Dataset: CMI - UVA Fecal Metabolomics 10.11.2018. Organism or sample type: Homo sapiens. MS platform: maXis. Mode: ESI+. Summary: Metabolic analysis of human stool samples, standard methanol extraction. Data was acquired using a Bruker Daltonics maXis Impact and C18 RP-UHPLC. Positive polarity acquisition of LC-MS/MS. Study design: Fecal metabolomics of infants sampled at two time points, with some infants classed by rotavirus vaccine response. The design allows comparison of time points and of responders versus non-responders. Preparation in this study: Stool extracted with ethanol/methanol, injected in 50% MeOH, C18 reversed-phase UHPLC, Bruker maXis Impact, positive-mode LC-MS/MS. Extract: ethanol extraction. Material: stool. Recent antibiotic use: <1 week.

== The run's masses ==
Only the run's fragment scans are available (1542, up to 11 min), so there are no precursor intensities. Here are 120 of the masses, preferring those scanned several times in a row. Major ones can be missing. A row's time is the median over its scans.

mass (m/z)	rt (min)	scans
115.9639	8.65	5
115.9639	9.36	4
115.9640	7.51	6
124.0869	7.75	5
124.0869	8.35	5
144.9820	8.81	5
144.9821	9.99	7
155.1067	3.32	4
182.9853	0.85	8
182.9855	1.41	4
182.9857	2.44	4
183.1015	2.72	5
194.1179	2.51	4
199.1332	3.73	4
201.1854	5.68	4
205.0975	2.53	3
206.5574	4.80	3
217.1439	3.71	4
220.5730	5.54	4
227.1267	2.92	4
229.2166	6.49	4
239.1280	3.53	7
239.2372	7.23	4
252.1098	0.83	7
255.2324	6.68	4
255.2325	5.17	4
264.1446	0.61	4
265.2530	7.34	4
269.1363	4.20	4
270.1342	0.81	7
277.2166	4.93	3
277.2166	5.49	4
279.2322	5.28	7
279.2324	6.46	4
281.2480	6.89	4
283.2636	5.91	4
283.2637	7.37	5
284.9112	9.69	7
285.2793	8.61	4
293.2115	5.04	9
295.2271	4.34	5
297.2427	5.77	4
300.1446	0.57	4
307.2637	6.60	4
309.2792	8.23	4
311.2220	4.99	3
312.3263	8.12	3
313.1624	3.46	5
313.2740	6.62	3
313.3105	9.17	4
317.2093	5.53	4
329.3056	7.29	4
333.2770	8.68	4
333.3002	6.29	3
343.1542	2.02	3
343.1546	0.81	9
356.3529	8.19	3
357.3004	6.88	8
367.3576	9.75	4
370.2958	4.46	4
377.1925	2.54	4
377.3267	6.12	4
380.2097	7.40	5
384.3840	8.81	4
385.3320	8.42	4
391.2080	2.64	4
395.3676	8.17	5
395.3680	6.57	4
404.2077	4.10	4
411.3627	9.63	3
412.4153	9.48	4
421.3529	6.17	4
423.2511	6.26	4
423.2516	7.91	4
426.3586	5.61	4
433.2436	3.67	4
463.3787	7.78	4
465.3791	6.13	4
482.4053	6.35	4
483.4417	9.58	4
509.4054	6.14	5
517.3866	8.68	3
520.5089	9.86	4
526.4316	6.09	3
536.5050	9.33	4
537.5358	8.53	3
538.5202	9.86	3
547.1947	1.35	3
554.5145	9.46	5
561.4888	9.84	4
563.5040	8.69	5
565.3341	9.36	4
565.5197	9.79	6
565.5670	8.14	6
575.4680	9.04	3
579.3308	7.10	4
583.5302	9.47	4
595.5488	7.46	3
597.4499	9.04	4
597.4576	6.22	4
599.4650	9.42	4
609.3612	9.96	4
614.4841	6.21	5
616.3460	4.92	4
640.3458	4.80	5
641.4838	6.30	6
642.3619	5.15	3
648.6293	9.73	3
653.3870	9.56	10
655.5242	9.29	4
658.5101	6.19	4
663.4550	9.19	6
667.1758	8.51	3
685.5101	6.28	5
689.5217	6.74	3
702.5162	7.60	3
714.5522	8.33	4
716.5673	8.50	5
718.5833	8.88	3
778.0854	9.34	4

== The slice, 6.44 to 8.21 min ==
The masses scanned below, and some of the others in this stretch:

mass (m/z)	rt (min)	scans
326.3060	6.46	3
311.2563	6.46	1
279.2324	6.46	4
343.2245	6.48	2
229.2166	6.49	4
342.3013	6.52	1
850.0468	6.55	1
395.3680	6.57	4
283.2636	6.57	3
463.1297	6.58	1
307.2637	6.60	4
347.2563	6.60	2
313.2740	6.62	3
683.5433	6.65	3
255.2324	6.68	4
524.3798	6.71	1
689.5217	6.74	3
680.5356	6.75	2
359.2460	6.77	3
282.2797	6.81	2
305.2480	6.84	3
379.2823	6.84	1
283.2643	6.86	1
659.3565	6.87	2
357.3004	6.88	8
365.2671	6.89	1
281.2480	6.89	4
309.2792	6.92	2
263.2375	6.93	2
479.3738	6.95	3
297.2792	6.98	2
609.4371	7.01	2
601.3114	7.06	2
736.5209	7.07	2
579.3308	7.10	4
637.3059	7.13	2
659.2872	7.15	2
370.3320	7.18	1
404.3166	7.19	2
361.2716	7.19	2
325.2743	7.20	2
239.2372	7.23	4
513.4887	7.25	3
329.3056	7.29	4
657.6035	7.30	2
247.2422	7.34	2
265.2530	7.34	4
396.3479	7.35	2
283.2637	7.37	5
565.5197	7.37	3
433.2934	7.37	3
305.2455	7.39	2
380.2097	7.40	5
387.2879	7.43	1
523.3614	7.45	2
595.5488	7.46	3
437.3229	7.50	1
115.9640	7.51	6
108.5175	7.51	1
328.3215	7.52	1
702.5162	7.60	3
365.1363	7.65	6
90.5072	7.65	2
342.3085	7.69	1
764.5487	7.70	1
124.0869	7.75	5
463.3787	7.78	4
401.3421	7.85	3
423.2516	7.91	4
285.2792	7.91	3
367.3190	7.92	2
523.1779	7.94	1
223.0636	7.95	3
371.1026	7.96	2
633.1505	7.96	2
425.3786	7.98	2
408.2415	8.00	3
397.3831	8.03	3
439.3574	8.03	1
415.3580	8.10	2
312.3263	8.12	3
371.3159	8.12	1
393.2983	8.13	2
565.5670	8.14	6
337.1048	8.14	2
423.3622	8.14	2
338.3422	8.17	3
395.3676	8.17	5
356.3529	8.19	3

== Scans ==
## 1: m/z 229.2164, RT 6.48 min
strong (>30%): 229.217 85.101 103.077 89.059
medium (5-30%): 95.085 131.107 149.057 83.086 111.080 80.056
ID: C14H29O2+; most likely C14H28O2 as [M+H]+. No structure assigned. A better scan would help confirm this. Estimated probability 0.84.
Chance of each structure for C14H28O2 [M+H]+: 23% Ethyl dodecanoate, CCCCCCCCCCCC(=O)OCC; 11% Myristic acid, CCCCCCCCCCCCCC(=O)O; 6% Dodecyl acetate, CCCCCCCCCCCCOC(C)=O; 60% none of these
Annotated peaks: 83.086 = C6H11+; 85.101 = C6H13+; 95.085 = C7H11+; 111.080 = C7H11O+; 131.107 = C7H15O2+; 229.217 = precursor

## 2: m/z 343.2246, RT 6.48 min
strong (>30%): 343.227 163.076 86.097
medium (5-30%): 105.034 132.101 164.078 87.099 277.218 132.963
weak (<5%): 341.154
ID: Small ions: 86.097 C5H12N+.

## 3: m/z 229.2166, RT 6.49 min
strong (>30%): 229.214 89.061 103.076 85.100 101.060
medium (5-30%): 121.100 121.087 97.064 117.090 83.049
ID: Small ions: 103.076 C5H11O2+.

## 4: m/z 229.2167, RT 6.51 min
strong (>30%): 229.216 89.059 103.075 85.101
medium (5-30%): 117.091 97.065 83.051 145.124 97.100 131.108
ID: C14H29O2+; most likely C14H28O2 as [M+H]+. No structure assigned. Estimated probability 0.94. Likely class: Fatty Acyls.
Annotated peaks: 85.101 = C6H13+; 97.065 = C6H9O+; 97.100 = C7H13+; 103.075 = C5H11O2+; 117.091 = C6H13O2+; 229.216 = precursor

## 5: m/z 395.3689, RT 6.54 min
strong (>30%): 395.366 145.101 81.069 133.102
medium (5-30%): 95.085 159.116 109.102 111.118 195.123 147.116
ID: C29H47+; most likely C29H50O2 as [M+H-2H2O]+. No structure assigned. Estimated probability 0.79. Likely class: Steroids and steroid derivatives.
Annotated peaks: 81.069 = C6H9+; 95.085 = C7H11+; 109.102 = C8H13+; 133.102 = C10H13+; 145.101 = C11H13+; 147.116 = C11H15+; 159.116 = C12H15+; 395.366 = precursor

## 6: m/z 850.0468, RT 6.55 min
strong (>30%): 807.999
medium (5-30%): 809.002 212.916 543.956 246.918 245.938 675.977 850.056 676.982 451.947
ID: Neutral losses: C3H6 to 807.999.

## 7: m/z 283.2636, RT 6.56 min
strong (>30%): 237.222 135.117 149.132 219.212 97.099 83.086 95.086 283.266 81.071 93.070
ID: Neutral losses: C2H6O to 237.222. Small ions: 95.086 C7H11+.

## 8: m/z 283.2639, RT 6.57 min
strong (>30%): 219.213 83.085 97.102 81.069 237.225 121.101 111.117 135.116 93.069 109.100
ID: Composition C18H35O2+; not identified further. A better scan would help confirm this.

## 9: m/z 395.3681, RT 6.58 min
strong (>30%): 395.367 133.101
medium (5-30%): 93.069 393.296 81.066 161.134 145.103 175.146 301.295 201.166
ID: Best ion formula, uncertain: C29H47+. A better scan would help confirm this.

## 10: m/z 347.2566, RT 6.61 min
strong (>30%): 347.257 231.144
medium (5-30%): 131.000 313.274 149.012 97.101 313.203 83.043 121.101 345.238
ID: Small ions: 121.101 C9H13+, 97.101 C7H13+.

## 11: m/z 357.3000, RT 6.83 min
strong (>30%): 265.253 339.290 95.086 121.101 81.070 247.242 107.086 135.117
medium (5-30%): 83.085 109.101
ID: C21H41O4+; most likely C21H40O4 as [M+H]+. No structure assigned. Estimated probability 0.96. Likely class: Glycerolipids.
Annotated peaks: 81.070 = C6H9+; 83.085 = C6H11+; 95.086 = C7H11+; 107.086 = C8H11+; 109.101 = C8H13+; 121.101 = C9H13+; 135.117 = C10H15+; 247.242 = C18H31+; 265.253 = C18H33O+; 339.290 = C21H39O3+

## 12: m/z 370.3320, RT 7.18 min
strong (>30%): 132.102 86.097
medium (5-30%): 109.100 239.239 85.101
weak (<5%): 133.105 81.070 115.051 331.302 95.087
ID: C22H44NO3+; most likely C22H43NO3 as [M+H]+. No structure assigned. Estimated probability 0.96. Likely class: Carboxylic acids and derivatives.
Annotated peaks: 85.101 = C6H13+; 86.097 = C5H12N+; 109.100 = C8H13+; 132.102 = C6H14NO2+

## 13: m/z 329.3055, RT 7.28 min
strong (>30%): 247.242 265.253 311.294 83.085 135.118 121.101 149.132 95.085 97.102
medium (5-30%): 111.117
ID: C20H41O3+; most likely C20H40O3 as [M+H]+. No structure assigned. Estimated probability 0.97. Likely class: Fatty Acyls.
Chance of each structure for C20H40O3 [M+H]+: 9% ethyl 12-hydroxyoctadecanoate, CCCCCCC(O)CCCCCCCCCCC(=O)OCC; 7% ethyl 10-hydroxyoctadecanoate, CCCCCCCCC(O)CCCCCCCCC(=O)OCC; 6% ethyl 9-hydroxyoctadecanoate, CCCCCCCCCC(O)CCCCCCCC(=O)OCC; 78% none of these
Annotated peaks: 83.085 = C6H11+; 95.085 = C7H11+; 97.102 = C7H13+; 111.117 = C8H15+; 121.101 = C9H13+; 135.118 = C10H15+; 149.132 = C11H17+; 247.242 = C18H31+; 265.253 = C18H33O+; 311.294 = C20H39O2+

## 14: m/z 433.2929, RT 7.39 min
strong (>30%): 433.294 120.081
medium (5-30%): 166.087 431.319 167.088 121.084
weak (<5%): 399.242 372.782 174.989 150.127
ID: Small ions: 166.087 C9H12NO2+, 120.081 C8H10N+.

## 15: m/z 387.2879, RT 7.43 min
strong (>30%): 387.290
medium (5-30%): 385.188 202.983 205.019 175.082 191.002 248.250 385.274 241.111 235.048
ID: Unassigned.

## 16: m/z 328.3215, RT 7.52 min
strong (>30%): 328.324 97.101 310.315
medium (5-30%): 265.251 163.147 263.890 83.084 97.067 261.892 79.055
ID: Small ions: 97.101 C7H13+.

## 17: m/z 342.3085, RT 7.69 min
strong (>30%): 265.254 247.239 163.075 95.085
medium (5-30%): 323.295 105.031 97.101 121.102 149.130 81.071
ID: Small ions: 97.101 C7H13+.

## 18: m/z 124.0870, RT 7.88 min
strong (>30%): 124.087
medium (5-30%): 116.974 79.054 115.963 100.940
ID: Best ion formula, uncertain: C6H10N3+.

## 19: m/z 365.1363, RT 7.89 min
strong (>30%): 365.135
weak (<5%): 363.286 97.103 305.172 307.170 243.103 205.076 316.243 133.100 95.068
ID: Best ion formula, uncertain: C20H22NaO5+. A better scan would help confirm this.

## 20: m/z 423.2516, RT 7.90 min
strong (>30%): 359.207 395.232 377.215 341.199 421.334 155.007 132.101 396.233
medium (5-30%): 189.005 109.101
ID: Small ions: 109.101 C8H13+.

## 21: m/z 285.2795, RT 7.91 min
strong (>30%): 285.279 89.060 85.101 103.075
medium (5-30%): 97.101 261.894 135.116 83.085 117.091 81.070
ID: Best ion formula, uncertain: C18H37O2+.

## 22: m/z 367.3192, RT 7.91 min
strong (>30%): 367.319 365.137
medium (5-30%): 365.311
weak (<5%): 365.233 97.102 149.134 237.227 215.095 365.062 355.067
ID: Best ion formula, uncertain: C21H44NaO3+. This ion alone may not settle the call.

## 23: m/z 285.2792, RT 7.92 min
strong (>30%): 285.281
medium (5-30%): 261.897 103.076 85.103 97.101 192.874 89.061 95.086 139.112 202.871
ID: Small ions: 103.076 C5H11O2+, 97.101 C7H13+.

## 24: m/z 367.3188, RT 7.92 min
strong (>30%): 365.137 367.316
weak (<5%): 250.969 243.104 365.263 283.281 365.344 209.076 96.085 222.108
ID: Best ion formula, uncertain: C21H44NaO3+. This ion alone may not settle the call. Much of the strong signal is not assigned to this ion.

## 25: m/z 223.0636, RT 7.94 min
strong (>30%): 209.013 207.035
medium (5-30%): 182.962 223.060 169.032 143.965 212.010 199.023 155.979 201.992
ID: Neutral losses: 3 H2O to 169.032.

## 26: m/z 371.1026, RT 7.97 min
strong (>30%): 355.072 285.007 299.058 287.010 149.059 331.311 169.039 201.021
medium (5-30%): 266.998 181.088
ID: Unassigned.

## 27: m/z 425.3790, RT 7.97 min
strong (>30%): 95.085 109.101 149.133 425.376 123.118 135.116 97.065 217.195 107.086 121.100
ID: Composition C30H49O+; not identified further.

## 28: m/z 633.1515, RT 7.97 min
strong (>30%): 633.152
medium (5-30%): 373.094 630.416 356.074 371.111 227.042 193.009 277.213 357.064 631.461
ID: Best ion formula, uncertain: C33H31Cl2N4O3S+. A better scan would help confirm this.

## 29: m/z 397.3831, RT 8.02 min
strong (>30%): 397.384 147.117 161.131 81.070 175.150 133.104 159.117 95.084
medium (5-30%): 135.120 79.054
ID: Best ion formula, uncertain: C29H49+. Much of the strong signal is not assigned to this ion.

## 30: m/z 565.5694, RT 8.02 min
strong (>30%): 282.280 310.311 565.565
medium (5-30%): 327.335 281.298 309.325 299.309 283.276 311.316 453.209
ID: Composition C36H73N2O2+; not identified further. A better scan would help confirm this.

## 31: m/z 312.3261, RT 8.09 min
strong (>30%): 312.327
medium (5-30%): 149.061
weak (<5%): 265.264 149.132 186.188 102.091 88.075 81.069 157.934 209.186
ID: Best ion formula, uncertain: C20H42NO+. A better scan would help confirm this.

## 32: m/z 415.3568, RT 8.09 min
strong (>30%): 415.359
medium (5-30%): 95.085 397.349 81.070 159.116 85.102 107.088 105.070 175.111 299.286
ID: Best ion formula, uncertain: C28H47O2+. A better scan would help confirm this.

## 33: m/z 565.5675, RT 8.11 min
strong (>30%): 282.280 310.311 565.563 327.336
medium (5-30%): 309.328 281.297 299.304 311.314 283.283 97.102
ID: Composition C36H73N2O2+; not identified further. A better scan would help confirm this.

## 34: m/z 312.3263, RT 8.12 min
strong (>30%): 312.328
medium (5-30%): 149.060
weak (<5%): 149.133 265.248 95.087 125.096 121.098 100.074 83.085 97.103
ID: Best ion formula, uncertain: C20H42NO+. A better scan would help confirm this.

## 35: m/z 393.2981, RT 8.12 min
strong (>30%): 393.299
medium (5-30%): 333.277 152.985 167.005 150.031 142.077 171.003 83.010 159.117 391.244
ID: Best ion formula, uncertain: C22H42NaO4+. This ion alone may not settle the call.

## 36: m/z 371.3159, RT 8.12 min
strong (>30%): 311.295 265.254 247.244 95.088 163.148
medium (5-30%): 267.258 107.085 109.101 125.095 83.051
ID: Best ion formula, uncertain: C22H43O4+. Much of the strong signal is not assigned to this ion.

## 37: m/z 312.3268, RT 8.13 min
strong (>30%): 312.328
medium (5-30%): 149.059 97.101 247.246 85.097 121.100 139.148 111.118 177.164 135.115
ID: Best ion formula, uncertain: C20H42NO+. A better scan would help confirm this.

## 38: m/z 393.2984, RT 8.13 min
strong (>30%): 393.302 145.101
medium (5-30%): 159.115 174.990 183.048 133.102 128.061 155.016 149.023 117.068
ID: Small ions: 145.101 C11H13+.

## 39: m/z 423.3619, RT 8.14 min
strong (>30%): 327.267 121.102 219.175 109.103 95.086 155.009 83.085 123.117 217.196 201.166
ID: Small ions: 123.117 C9H15+.

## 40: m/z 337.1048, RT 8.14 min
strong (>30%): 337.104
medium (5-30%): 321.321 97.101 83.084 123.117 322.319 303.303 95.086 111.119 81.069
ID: Best ion formula, uncertain: C18H18NaO5+. A better scan would help confirm this.

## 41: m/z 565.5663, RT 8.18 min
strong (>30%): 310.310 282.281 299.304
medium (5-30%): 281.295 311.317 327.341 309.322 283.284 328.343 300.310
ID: Composition C36H73N2O2+; not identified further. A better scan would help confirm this.

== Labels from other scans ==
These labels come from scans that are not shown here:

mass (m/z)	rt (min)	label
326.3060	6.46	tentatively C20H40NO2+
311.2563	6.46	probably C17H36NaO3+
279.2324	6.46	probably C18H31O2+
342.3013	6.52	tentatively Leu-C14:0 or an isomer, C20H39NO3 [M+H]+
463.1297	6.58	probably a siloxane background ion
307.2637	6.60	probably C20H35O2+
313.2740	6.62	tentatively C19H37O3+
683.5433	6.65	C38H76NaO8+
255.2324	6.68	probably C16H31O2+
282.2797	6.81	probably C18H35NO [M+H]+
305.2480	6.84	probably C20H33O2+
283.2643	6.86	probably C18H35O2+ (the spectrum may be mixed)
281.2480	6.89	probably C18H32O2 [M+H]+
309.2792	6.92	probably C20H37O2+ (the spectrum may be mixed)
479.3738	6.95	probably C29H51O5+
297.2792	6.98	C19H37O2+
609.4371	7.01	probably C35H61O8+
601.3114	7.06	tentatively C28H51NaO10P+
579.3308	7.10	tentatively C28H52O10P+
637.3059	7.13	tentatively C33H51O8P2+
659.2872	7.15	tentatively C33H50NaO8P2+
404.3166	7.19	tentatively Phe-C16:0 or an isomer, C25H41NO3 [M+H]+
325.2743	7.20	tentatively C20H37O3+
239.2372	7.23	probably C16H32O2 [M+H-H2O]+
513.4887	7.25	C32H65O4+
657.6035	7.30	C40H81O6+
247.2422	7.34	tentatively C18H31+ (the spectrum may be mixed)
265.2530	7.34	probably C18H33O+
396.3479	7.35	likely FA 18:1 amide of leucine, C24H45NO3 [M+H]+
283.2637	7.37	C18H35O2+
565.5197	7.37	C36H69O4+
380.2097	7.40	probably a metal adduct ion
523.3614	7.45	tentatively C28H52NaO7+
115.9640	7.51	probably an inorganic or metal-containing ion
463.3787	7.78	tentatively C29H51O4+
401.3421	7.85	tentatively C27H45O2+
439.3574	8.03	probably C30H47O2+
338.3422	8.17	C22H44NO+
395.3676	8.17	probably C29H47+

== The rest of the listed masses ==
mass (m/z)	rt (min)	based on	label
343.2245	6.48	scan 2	unknown
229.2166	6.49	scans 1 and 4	probably C14H28O2 [M+H]+
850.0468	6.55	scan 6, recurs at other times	unknown (perhaps background, or a peak's tail)
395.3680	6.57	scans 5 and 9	probably C29H50O2 [M+H-2H2O]+
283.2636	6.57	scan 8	probably C18H35O2+
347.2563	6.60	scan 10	unknown
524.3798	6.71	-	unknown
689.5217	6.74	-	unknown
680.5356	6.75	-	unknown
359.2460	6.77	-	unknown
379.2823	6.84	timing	probably [M+Na]+ of the molecule that gives 357.3004 (C21H40O4)
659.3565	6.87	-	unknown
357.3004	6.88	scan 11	probably C21H40O4 [M+H]+
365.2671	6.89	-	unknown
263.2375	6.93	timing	probably [M+H-H2O]+ of the molecule that gives 281.2480 (C18H32O2)
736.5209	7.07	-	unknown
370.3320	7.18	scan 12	probably C22H43NO3 [M+H]+
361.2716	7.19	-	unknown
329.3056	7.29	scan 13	probably C20H40O3 [M+H]+
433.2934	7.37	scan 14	unknown
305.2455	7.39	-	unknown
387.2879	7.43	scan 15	unknown
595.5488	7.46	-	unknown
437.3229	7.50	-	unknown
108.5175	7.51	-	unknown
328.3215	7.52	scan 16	unknown
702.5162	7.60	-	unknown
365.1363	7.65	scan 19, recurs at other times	tentatively C20H22NaO5+ (perhaps background, or a peak's tail)
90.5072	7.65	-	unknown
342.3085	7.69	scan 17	unknown
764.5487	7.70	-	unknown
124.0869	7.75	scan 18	tentatively C6H10N3+
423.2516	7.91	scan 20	unknown
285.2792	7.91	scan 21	tentatively C18H37O2+
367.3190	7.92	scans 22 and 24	tentatively C21H44NaO3+
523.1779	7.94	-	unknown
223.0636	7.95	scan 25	unknown
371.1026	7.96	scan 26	unknown
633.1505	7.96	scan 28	tentatively C33H31Cl2N4O3S+
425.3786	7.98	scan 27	probably C30H49O+
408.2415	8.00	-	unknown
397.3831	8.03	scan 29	tentatively C29H49+ (the spectrum may be mixed)
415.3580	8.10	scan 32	tentatively C28H47O2+
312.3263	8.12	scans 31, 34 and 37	tentatively C20H42NO+
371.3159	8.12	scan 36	tentatively C22H43O4+ (the spectrum may be mixed)
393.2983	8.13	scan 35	tentatively C22H42NaO4+
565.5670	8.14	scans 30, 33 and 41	probably C36H73N2O2+
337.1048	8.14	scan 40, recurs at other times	tentatively C18H18NaO5+ (perhaps background, or a peak's tail)
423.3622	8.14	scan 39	unknown
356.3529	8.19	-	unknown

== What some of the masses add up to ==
- At 6.88 min, 2 masses probably come from one molecule, C21H40O4: 357.3004 [M+H]+ and 379.2823 [M+Na]+.
- At 6.89 min, 2 masses probably come from one molecule, C18H32O2: 281.2480 [M+H]+ and 263.2375 [M+H-H2O]+.